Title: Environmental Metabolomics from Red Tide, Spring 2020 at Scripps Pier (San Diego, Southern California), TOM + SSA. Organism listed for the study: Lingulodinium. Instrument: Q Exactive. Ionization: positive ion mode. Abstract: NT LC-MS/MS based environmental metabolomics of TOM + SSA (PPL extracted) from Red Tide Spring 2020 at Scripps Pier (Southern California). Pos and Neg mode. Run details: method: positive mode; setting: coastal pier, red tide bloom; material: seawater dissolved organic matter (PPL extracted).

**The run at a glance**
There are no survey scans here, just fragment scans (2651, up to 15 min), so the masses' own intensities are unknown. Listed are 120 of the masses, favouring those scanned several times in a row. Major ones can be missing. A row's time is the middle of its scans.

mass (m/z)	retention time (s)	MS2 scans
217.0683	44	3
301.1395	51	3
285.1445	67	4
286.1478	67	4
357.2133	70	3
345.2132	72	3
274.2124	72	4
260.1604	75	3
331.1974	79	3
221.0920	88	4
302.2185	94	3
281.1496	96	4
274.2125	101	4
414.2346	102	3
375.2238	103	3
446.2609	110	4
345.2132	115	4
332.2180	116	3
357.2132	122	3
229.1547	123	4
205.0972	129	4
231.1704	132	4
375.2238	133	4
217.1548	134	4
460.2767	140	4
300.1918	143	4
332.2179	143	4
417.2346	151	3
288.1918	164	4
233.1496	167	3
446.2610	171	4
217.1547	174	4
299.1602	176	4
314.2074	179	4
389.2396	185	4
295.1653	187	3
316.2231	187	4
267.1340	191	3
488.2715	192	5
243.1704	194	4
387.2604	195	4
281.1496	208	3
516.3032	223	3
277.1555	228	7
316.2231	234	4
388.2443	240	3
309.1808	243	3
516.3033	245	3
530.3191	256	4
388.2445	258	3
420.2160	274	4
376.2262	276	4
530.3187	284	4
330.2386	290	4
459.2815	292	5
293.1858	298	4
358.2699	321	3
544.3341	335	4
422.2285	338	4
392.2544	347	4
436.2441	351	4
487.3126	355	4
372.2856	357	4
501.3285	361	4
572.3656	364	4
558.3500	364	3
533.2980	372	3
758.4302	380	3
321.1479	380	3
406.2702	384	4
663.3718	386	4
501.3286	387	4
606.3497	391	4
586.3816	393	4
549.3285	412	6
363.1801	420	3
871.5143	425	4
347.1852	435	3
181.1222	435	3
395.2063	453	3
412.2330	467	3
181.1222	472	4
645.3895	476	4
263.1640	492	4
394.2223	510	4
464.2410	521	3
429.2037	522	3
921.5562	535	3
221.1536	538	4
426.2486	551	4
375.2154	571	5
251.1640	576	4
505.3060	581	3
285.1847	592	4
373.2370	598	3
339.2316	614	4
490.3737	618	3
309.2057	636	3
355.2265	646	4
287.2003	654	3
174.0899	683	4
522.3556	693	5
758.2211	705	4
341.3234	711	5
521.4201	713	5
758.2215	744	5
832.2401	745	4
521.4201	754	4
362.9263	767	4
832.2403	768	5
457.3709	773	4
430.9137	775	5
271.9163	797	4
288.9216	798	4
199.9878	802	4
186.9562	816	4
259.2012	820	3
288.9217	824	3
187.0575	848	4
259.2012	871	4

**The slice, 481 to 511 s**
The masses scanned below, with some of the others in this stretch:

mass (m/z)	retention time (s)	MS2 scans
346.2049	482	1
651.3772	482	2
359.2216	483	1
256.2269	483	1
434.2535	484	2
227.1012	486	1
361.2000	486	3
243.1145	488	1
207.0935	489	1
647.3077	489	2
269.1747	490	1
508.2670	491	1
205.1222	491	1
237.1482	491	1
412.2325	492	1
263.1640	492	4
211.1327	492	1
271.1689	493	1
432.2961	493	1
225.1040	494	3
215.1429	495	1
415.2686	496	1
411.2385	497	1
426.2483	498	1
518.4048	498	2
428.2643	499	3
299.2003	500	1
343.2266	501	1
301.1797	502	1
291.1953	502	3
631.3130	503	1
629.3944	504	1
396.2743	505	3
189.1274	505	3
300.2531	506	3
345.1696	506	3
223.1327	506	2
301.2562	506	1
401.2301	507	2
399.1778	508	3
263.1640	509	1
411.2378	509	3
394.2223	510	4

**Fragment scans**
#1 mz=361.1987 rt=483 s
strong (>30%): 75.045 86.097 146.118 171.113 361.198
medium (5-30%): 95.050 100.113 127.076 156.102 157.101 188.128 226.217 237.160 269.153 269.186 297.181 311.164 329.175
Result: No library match. No confident formula. Fragments with one fitting formula: 171.113 C8H15N2O2+, 157.101 C12H13+, 156.102 C8H14NO2+, 146.118 C7H16NO2+, 127.076 C7H11O2+, 100.113 C6H14N+, 95.050 C6H7O+, 86.097 C5H12N+.

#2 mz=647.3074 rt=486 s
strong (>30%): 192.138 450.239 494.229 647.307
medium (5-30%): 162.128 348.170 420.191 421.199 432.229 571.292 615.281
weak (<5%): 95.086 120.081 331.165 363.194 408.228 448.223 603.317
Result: C35H43N4O8+; most likely C35H42N4O8 as [M+H]+. No structure assigned. Class: Tetrapyrroles and derivatives.
Peaks:
  162.128 C11H16N+
  192.138 C12H18NO+
  348.170 C21H22N3O2+
  408.228 C24H30N3O3+
  420.191 C24H26N3O4+
  432.229 C26H30N3O3+
  448.223 C26H30N3O4+ loss of C9H13NO4
  450.239 C26H32N3O4+ loss of C9H11NO4
  494.229 C27H32N3O6+ loss of C8H11NO2
  571.292 C33H39N4O5+ loss of C2H4O3
  615.281 C34H39N4O7+ loss of CH4O
  647.307 C35H43N4O8+ precursor

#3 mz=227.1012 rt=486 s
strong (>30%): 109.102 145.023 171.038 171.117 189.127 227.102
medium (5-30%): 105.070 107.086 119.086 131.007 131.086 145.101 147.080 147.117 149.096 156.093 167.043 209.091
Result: Best ion formula, uncertain: C13H18ClO+. What was isolated is the M+2 isotope of that ion.

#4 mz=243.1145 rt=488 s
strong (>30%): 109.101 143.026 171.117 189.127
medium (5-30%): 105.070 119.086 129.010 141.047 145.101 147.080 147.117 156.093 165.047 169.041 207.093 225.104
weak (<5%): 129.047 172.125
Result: C13H20ClO2+; most likely C13H19ClO2 as [M+H]+. No structure assigned.
Peaks:
  105.070 C8H9+ loss of C5H11ClO2
  109.101 C8H13+ loss of C5H7ClO2
  119.086 C9H11+ loss of C4H9ClO2
  129.010 C6H6ClO+ loss of C7H14O
  129.047 C7H10Cl+ loss of C6H10O2
  141.047 C8H10Cl+ loss of C5H10O2
  143.026 C7H8ClO+ loss of C6H12O
  145.101 C11H13+
  147.080 C10H11O+
  147.117 C11H15+ loss of C2H5ClO2
  165.047 C10H10Cl+
  169.041 C9H10ClO+ loss of C4H10O
  171.117 C13H15+
  189.127 C13H17O+
  207.093 C13H16Cl+ loss of 2 H2O
  225.104 C13H18ClO+ loss of H2O

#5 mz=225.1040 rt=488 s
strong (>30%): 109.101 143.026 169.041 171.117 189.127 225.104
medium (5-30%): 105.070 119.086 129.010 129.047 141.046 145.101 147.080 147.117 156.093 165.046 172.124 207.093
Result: C13H18ClO+; most likely C13H17ClO as [M+H]+. No structure assigned.
Peaks:
  105.070 C8H9+ loss of C5H9ClO
  109.101 C8H13+ loss of C5H5ClO
  119.086 C9H11+ loss of C4H7ClO
  129.010 C6H6ClO+ loss of C7H12
  129.047 C7H10Cl+ loss of C6H8O
  141.046 C8H10Cl+ loss of C5H8O
  143.026 C7H8ClO+ loss of C6H10
  145.101 C11H13+ loss of C2H5ClO
  147.080 C10H11O+ loss of C3H7Cl
  147.117 C11H15+ loss of C2H3ClO
  165.046 C10H10Cl+ loss of C3H8O
  169.041 C9H10ClO+ loss of C4H8
  171.117 C13H15+
  189.127 C13H17O+ loss of HCl
  207.093 C13H16Cl+ loss of H2O
  225.104 C13H18ClO+ precursor

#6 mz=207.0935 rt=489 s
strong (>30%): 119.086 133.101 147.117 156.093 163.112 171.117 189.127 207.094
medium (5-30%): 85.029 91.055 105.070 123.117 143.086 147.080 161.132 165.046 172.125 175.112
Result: Comes out with scan 4, and the two masses fit one molecule, C13H19ClO2, as [M+H]+ there and [M+H-2H2O]+ here. The ion is then C13H16Cl+.
Peaks:
  91.055 C7H7+ loss of C6H9Cl
  105.070 C8H9+ loss of C5H7Cl
  119.086 C9H11+ loss of C4H5Cl
  123.117 C9H15+ loss of C4HCl
  133.101 C10H13+ loss of C3H3Cl
  143.086 C11H11+ loss of C2H5Cl
  147.117 C11H15+ loss of C2HCl
  165.046 C10H10Cl+ loss of C3H6
  171.117 C13H15+ loss of HCl
  172.125 C13H16+•
  207.094 C13H16Cl+ precursor

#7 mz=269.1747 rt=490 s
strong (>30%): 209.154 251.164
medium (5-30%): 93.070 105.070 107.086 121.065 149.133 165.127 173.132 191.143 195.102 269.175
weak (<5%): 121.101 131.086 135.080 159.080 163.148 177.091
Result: C15H25O4+; most likely C15H24O4 as [M+H]+. No structure assigned.
Peaks:
  93.070 C7H9+ loss of C8H16O4
  105.070 C8H9+ loss of C7H16O4
  107.086 C8H11+ loss of C7H14O4
  121.065 C8H9O+ loss of C7H16O3
  121.101 C9H13+ loss of C6H12O4
  131.086 C10H11+
  135.080 C9H11O+ loss of C6H14O3
  149.133 C11H17+ loss of C4H8O4
  163.148 C12H19+ loss of C3H6O4
  165.127 C11H17O+ loss of C4H8O3
  173.132 C13H17+
  191.143 C13H19O+ loss of C2H6O3
  195.102 C11H15O3+ loss of C4H10O
  209.154 C13H21O2+ loss of C2H4O2
  251.164 C15H23O3+ loss of H2O
  269.175 C15H25O4+ precursor

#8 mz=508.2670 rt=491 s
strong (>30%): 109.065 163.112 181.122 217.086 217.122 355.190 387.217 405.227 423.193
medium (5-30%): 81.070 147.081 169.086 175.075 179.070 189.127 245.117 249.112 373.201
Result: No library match. Formula candidates: C23H43NO9P+, score 0.44. Fragments with one fitting formula: 169.086 C9H13O3+, 163.112 C11H15O+, 109.065 C7H9O+, 81.070 C6H9+.

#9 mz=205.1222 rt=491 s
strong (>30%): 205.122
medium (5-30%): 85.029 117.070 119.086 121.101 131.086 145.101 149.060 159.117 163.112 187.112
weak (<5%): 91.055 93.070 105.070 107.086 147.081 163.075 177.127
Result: The ion is C13H17O2+.
Peaks:
  85.029 C4H5O2+ loss of C9H12
  91.055 C7H7+ loss of C6H10O2
  93.070 C7H9+ loss of C6H8O2
  105.070 C8H9+ loss of C5H8O2
  107.086 C8H11+ loss of C5H6O2
  117.070 C9H9+ loss of C4H8O2
  119.086 C9H11+ loss of C4H6O2
  121.101 C9H13+ loss of C4H4O2
  131.086 C10H11+ loss of C3H6O2
  145.101 C11H13+ loss of C2H4O2
  147.081 C10H11O+ loss of C3H6O
  149.060 C9H9O2+ loss of C4H8
  159.117 C12H15+ loss of CH2O2
  163.075 C10H11O2+ loss of C3H6
  163.112 C11H15O+ loss of C2H2O
  177.127 C12H17O+ loss of CO
  187.112 C13H15O+ loss of H2O
  205.122 C13H17O2+ precursor

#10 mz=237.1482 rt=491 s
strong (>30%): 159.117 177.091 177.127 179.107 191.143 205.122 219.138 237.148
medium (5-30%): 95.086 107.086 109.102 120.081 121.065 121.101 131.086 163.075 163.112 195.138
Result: The ion is best explained as C14H21O3+.
Peaks:
  95.086 C7H11+ loss of C7H10O3
  107.086 C8H11+ loss of C6H10O3
  109.102 C8H13+ loss of C6H8O3
  121.065 C8H9O+ loss of C6H12O2
  121.101 C9H13+ loss of C5H8O3
  131.086 C10H11+ loss of C4H10O3
  159.117 C12H15+ loss of C2H6O3
  163.075 C10H11O2+ loss of C4H10O
  163.112 C11H15O+ loss of C3H6O2
  177.091 C11H13O2+ loss of C3H8O
  177.127 C12H17O+ loss of C2H4O2
  179.107 C11H15O2+ loss of C3H6O
  191.143 C13H19O+ loss of CH2O2
  195.138 C12H19O2+ loss of C2H2O
  205.122 C13H17O2+ loss of CH4O
  219.138 C14H19O2+ loss of H2O
  237.148 C14H21O3+ precursor

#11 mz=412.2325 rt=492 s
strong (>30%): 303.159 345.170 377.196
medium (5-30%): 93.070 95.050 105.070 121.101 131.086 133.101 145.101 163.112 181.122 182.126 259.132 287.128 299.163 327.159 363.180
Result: C21H34NO7+; most likely C21H30O7 as [M+NH4]+. No structure assigned.
Peaks:
  93.070 C7H9+
  95.050 C6H7O+
  105.070 C8H9+
  121.101 C9H13+
  131.086 C10H11+
  133.101 C10H13+
  145.101 C11H13+
  163.112 C11H15O+
  181.122 C11H17O2+
  303.159 C18H23O4+
  327.159 C20H23O4+
  345.170 C20H25O5+
  363.180 C20H27O6+
  377.196 C21H29O6+ loss of H2O + NH3

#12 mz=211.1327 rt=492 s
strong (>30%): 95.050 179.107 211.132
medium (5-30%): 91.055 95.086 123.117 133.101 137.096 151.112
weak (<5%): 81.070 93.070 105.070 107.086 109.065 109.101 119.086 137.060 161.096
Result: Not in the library, but it fragments like Methyl jasmonate (CCC=CCC1C(=O)CCC1CC(=O)OC) offset by -14.0157 = -CH2. So [M+H]+ of C12H18O3. The scaffold is a hypothesis.
Peaks:
  81.070 C6H9+ loss of C6H10O3
  91.055 C7H7+ loss of C5H12O3
  93.070 C7H9+ loss of C5H10O3
  95.050 C6H7O+ loss of C6H12O2
  95.086 C7H11+ loss of C5H8O3
  105.070 C8H9+ loss of C4H10O3
  107.086 C8H11+ loss of C4H8O3
  109.065 C7H9O+ loss of C5H10O2
  109.101 C8H13+ loss of C4H6O3
  119.086 C9H11+ loss of C3H8O3
  123.117 C9H15+ loss of C3H4O3
  133.101 C10H13+ loss of C2H6O3
  137.060 C8H9O2+ loss of C4H10O
  137.096 C9H13O+ loss of C3H6O2
  151.112 C10H15O+ loss of C2H4O2
  161.096 C11H13O+
  179.107 C11H15O2+ loss of CH4O
  211.132 C12H19O3+ precursor

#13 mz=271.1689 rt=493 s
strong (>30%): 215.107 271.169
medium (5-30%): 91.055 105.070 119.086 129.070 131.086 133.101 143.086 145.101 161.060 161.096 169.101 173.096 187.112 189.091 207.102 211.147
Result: The ion is C18H23O2+.
Peaks:
  91.055 C7H7+ loss of C11H16O2
  105.070 C8H9+ loss of C10H14O2
  119.086 C9H11+ loss of C9H12O2
  129.070 C10H9+ loss of C8H14O2
  131.086 C10H11+ loss of C8H12O2
  133.101 C10H13+ loss of C8H10O2
  143.086 C11H11+ loss of C7H12O2
  145.101 C11H13+ loss of C7H10O2
  161.060 C10H9O2+ loss of C8H14
  161.096 C11H13O+ loss of C7H10O
  169.101 C13H13+ loss of C5H10O2
  173.096 C12H13O+ loss of C6H10O
  187.112 C13H15O+ loss of C5H8O
  189.091 C12H13O2+ loss of C6H10
  215.107 C14H15O2+ loss of C4H8
  271.169 C18H23O2+ precursor

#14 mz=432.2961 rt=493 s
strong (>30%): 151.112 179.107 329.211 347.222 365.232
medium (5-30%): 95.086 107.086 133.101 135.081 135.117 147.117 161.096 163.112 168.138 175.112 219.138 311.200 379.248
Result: C22H42NO7+; most likely C22H38O7 as [M+NH4]+. No structure assigned.
Peaks:
  95.086 C7H11+
  107.086 C8H11+
  133.101 C10H13+
  135.081 C9H11O+
  135.117 C10H15+
  147.117 C11H15+
  151.112 C10H15O+
  161.096 C11H13O+
  163.112 C11H15O+
  168.138 C10H18NO+
  175.112 C12H15O+
  179.107 C11H15O2+
  219.138 C14H19O2+
  329.211 C21H29O3+
  347.222 C21H31O4+
  365.232 C21H33O5+
  379.248 C22H35O5+ loss of 2 H2O + NH3

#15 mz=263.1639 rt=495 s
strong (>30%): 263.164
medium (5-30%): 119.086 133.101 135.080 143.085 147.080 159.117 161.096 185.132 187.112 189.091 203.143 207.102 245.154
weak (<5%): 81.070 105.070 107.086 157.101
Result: The ion is C16H23O3+.
Peaks:
  81.070 C6H9+ loss of C10H14O3
  105.070 C8H9+ loss of C8H14O3
  107.086 C8H11+ loss of C8H12O3
  119.086 C9H11+ loss of C7H12O3
  133.101 C10H13+ loss of C6H10O3
  135.080 C9H11O+ loss of C7H12O2
  143.085 C11H11+ loss of C5H12O3
  147.080 C10H11O+ loss of C6H12O2
  157.101 C12H13+ loss of C4H10O3
  159.117 C12H15+ loss of C4H8O3
  161.096 C11H13O+ loss of C5H10O2
  185.132 C14H17+ loss of C2H6O3
  187.112 C13H15O+ loss of C3H8O2
  189.091 C12H13O2+ loss of C4H10O
  203.143 C14H19O+ loss of C2H4O2
  207.102 C12H15O3+ loss of C4H8
  245.154 C16H21O2+ loss of H2O
  263.164 C16H23O3+ precursor

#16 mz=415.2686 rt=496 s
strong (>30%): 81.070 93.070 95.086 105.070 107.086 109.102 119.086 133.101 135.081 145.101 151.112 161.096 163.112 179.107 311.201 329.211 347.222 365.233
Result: Comes out with scan 14, and together they fit one molecule, C22H38O7, as [M+NH4]+ there and [M+H]+ here. Without that clue: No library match. No confident formula. Fragments with one fitting formula: 163.112 C11H15O+, 151.112 C10H15O+, 145.101 C11H13+, 135.081 C9H11O+, 133.101 C10H13+, 119.086 C9H11+, 109.102 C8H13+, 107.086 C8H11+, 105.070 C8H9+, 95.086 C7H11+, 93.070 C7H9+.

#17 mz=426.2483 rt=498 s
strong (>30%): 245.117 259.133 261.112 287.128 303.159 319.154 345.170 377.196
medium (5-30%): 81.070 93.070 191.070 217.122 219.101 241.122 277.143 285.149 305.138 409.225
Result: C22H36NO7+; most likely C22H32O7 as [M+NH4]+. No structure assigned. Some main peaks are unassigned, so the spectrum may be mixed.

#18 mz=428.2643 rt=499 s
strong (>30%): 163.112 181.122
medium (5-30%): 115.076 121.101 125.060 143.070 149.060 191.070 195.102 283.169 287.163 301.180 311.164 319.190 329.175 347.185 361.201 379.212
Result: C22H38NO7+; most likely C22H34O7 as [M+NH4]+. No structure assigned.
Peaks:
  115.076 C6H11O2+
  121.101 C9H13+
  125.060 C7H9O2+
  143.070 C7H11O3+
  149.060 C9H9O2+
  163.112 C11H15O+
  181.122 C11H17O2+
  191.070 C11H11O3+
  195.102 C11H15O3+
  283.169 C19H23O2+
  301.180 C19H25O3+
  311.164 C20H23O3+
  319.190 C19H27O4+
  329.175 C20H25O4+
  347.185 C20H27O5+
  361.201 C21H29O5+
  379.212 C21H31O6+

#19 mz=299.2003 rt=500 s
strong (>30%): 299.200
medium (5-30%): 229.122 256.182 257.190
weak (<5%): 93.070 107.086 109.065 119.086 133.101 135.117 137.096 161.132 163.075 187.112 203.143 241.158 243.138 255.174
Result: The ion is C20H27O2+.
Peaks:
  93.070 C7H9+
  107.086 C8H11+ loss of C12H16O2
  109.065 C7H9O+ loss of C13H18O
  119.086 C9H11+ loss of C11H16O2
  133.101 C10H13+ loss of C10H14O2
  135.117 C10H15+ loss of C10H12O2
  137.096 C9H13O+ loss of C11H14O
  161.132 C12H17+ loss of C8H10O2
  163.075 C10H11O2+ loss of C10H16
  187.112 C13H15O+ loss of C7H12O
  203.143 C14H19O+ loss of C6H8O
  229.122 C15H17O2+ loss of C5H10
  241.158 C17H21O+ loss of C3H6O
  243.138 C16H19O2+ loss of C4H8
  255.174 C18H23O+ loss of C2H4O
  256.182 C18H24O+•
  257.190 C18H25O+ loss of C2H2O
  299.200 C20H27O2+ precursor

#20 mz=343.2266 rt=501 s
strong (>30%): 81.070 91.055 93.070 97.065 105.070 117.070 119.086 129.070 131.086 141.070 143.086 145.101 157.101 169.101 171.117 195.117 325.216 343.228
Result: The ion is C22H31O3+.
Peaks:
  81.070 C6H9+
  91.055 C7H7+
  93.070 C7H9+
  97.065 C6H9O+
  105.070 C8H9+
  117.070 C9H9+
  119.086 C9H11+
  129.070 C10H9+
  131.086 C10H11+
  141.070 C11H9+
  143.086 C11H11+
  145.101 C11H13+ loss of C11H18O3
  157.101 C12H13+ loss of C10H18O3
  169.101 C13H13+ loss of C9H18O3
  171.117 C13H15+ loss of C9H16O3
  195.117 C15H15+ loss of C7H16O3
  325.216 C22H29O2+ loss of H2O
  343.228 C22H31O3+ precursor

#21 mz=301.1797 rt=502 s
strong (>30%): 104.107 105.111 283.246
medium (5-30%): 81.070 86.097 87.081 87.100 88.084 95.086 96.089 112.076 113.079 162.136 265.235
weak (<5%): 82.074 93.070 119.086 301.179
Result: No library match. No confident formula. Fragments with one fitting formula: 112.076 C6H10NO+, 104.107 C5H14NO+, 95.086 C7H11+, 87.081 C5H11O+, 86.097 C5H12N+, 81.070 C6H9+.

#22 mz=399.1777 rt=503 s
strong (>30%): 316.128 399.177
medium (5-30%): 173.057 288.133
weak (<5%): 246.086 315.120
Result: Best ion formula, uncertain: C21H28NaO6+.
Peaks:
  173.057 C9H10NaO2+
  288.133 C15H21NaO4+•
  316.128 C16H21NaO5+•
  399.177 C21H28NaO6+ precursor

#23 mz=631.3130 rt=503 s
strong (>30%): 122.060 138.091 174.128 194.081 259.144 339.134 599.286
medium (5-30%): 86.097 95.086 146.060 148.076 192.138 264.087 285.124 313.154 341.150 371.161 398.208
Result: C35H43N4O7+; most likely C35H42N4O7 as [M+H]+. No structure assigned.
Peaks:
  86.097 C5H12N+
  95.086 C7H11+
  122.060 C7H8NO+
  138.091 C8H12NO+
  146.060 C9H8NO+
  148.076 C9H10NO+
  174.128 C12H16N+
  192.138 C12H18NO+
  194.081 C10H12NO3+
  259.144 C15H19N2O2+
  264.087 C13H14NO5+
  285.124 C16H17N2O3+
  313.154 C18H21N2O3+
  339.134 C19H19N2O4+
  341.150 C19H21N2O4+
  371.161 C20H23N2O5+
  398.208 C22H28N3O4+
  599.286 C34H39N4O6+ loss of CH4O

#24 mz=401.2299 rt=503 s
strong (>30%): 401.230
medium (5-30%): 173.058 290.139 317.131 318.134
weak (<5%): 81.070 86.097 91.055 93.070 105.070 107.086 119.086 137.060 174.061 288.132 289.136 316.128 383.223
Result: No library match. No confident formula. Fragments with one fitting formula: 137.060 C8H9O2+, 119.086 C9H11+, 107.086 C8H11+, 105.070 C8H9+, 93.070 C7H9+, 91.055 C7H7+, 86.097 C5H12N+, 81.070 C6H9+.

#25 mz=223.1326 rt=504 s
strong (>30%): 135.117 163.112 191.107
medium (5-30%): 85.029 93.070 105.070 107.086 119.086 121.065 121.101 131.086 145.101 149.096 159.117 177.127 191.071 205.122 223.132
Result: The ion is C13H19O3+. This scan alone may not settle the call.
Peaks:
  85.029 C4H5O2+ loss of C9H14O
  93.070 C7H9+ loss of C6H10O3
  105.070 C8H9+ loss of C5H10O3
  107.086 C8H11+ loss of C5H8O3
  119.086 C9H11+ loss of C4H8O3
  121.065 C8H9O+ loss of C5H10O2
  121.101 C9H13+ loss of C4H6O3
  131.086 C10H11+ loss of C3H8O3
  135.117 C10H15+ loss of C3H4O3
  145.101 C11H13+ loss of C2H6O3
  149.096 C10H13O+ loss of C3H6O2
  159.117 C12H15+ loss of CH2O2 + H2O
  163.112 C11H15O+ loss of C2H4O2
  177.127 C12H17O+ loss of CH2O2
  191.107 C12H15O2+ loss of CH4O
  205.122 C13H17O2+ loss of H2O
  223.132 C13H19O3+ precursor

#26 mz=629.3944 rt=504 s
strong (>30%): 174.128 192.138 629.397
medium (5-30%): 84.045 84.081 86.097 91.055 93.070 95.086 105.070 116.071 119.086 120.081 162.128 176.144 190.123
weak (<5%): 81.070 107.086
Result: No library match. Formula candidates: C39H53N2O5+, score 0.43. Fragments with one fitting formula: 174.128 C12H16N+, 162.128 C11H16N+, 119.086 C9H11+, 116.071 C5H10NO2+, 107.086 C8H11+, 105.070 C8H9+, 95.086 C7H11+, 93.070 C7H9+, 91.055 C7H7+, 81.070 C6H9+.

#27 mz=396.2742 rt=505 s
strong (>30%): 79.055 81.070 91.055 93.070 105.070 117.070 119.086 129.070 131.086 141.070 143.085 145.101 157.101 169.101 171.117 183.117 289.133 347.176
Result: C22H38NO5+; most likely C22H34O5 as [M+NH4]+. No structure assigned.
Peaks:
  79.055 C6H7+
  81.070 C6H9+
  91.055 C7H7+
  93.070 C7H9+
  105.070 C8H9+
  117.070 C9H9+
  119.086 C9H11+
  129.070 C10H9+
  131.086 C10H11+
  141.070 C11H9+
  143.085 C11H11+
  145.101 C11H13+
  157.101 C12H13+
  169.101 C13H13+
  171.117 C13H15+
  183.117 C14H15+

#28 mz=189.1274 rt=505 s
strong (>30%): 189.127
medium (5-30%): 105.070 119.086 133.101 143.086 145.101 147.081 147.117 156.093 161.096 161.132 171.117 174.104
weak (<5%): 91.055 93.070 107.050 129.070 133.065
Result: The ion is C13H17O+.
Peaks:
  91.055 C7H7+ loss of C6H10O
  93.070 C7H9+ loss of C6H8O
  105.070 C8H9+ loss of C5H8O
  107.050 C7H7O+ loss of C6H10
  119.086 C9H11+ loss of C4H6O
  129.070 C10H9+ loss of C3H8O
  133.065 C9H9O+ loss of C4H8
  133.101 C10H13+ loss of C3H4O
  143.086 C11H11+ loss of C2H6O
  145.101 C11H13+ loss of C2H4O
  147.081 C10H11O+ loss of C3H6
  147.117 C11H15+ loss of C2H2O
  156.093 C12H12+•
  161.096 C11H13O+ loss of C2H4
  161.132 C12H17+ loss of CO
  171.117 C13H15+ loss of H2O
  174.104 C12H14O+•
  189.127 C13H17O+ precursor

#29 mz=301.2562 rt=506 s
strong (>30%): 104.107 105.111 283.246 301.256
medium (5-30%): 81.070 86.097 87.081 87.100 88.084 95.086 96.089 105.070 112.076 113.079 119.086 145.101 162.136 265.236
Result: C17H34NO3+; most likely C17H33NO3 as [M+H]+. No structure assigned. What was isolated is the M+1 isotope of that ion.

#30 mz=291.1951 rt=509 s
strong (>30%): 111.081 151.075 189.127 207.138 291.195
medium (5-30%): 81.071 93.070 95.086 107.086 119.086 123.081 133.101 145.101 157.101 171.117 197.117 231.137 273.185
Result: The ion is C18H27O3+.
Peaks:
  81.071 C6H9+
  93.070 C7H9+ loss of C11H18O3
  95.086 C7H11+ loss of C11H16O3
  107.086 C8H11+ loss of C10H16O3
  111.081 C7H11O+ loss of C11H16O2
  119.086 C9H11+ loss of C9H16O3
  123.081 C8H11O+ loss of C10H16O2
  133.101 C10H13+ loss of C8H14O3
  145.101 C11H13+ loss of C7H14O3
  151.075 C9H11O2+ loss of C9H16O
  157.101 C12H13+ loss of C6H14O3
  171.117 C13H15+ loss of C5H12O3
  189.127 C13H17O+ loss of C5H10O2
  197.117 C11H17O3+ loss of C7H10
  207.138 C13H19O2+ loss of C5H8O
  231.137 C15H19O2+ loss of C3H8O
  273.185 C18H25O2+ loss of H2O
  291.195 C18H27O3+ precursor

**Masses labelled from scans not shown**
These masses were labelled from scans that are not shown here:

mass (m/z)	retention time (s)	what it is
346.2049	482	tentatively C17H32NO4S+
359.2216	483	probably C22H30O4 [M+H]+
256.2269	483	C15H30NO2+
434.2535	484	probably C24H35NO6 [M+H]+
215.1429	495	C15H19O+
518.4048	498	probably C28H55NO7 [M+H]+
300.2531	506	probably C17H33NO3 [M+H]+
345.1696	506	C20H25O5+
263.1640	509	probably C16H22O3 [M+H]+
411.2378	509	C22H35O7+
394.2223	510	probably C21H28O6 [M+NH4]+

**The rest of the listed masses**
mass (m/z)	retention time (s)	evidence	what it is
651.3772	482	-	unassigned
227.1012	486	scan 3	perhaps an isotope peak of C13H18ClO+
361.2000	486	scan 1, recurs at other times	unassigned (perhaps background, or a peak's tail)
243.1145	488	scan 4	probably C13H19ClO2 [M+H]+
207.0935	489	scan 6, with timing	probably [M+H-2H2O]+ of the molecule that gives 243.1145 (C13H19ClO2)
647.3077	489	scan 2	probably C35H42N4O8 [M+H]+
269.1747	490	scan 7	probably C15H24O4 [M+H]+
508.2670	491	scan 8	unassigned
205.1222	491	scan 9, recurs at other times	C13H17O2+ (perhaps background, or a peak's tail)
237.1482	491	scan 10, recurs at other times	C14H21O3+ (perhaps background, or a peak's tail)
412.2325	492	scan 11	probably C21H30O7 [M+NH4]+
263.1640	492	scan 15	C16H23O3+
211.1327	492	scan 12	probably C12H18O3 [M+H]+
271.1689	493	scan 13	C18H23O2+
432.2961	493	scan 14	probably C22H38O7 [M+NH4]+
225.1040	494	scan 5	probably C13H17ClO [M+H]+
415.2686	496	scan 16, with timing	probably [M+H]+ of the molecule that gives 432.2961 (C22H38O7)
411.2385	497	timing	probably [M+H]+ of the molecule that gives 428.2643 (C22H34O7)
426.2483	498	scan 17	probably C22H32O7 [M+NH4]+ (the spectrum may be mixed)
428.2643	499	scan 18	probably C22H34O7 [M+NH4]+
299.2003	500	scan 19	C20H27O2+
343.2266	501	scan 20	C22H31O3+
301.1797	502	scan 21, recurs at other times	unassigned (perhaps background, or a peak's tail)
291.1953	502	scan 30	C18H27O3+
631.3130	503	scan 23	probably C35H42N4O7 [M+H]+
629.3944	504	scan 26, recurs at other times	unassigned (perhaps background, or a peak's tail)
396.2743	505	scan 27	probably C22H34O5 [M+NH4]+
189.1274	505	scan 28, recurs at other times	C13H17O+ (perhaps background, or a peak's tail)
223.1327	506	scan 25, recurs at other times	probably C13H19O3+ (perhaps background, or a peak's tail)
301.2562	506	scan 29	perhaps an isotope peak of C17H34NO3+
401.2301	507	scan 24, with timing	probably [M+Na]+ of the molecule that gives 396.2743 (C22H34O5)
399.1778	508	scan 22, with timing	probably [M+Na]+ of the molecule that gives 394.2223 (C21H28O6)

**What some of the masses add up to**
- At 488 s, 2 masses probably come from one molecule, C13H19ClO2: 243.1145 [M+H]+ and 207.0935 [M+H-2H2O]+.
- At 493 s, 2 masses probably come from one molecule, C22H38O7: 432.2961 [M+NH4]+ and 415.2686 [M+H]+.
- At 499 s, 2 masses probably come from one molecule, C22H34O7: 428.2643 [M+NH4]+ and 411.2385 [M+H]+.
- At 505 s, 2 masses probably come from one molecule, C22H34O5: 396.2743 [M+NH4]+ and 401.2301 [M+Na]+.
- At 510 s, 2 masses probably come from one molecule, C21H28O6: 394.2223 [M+NH4]+ and 399.1778 [M+Na]+.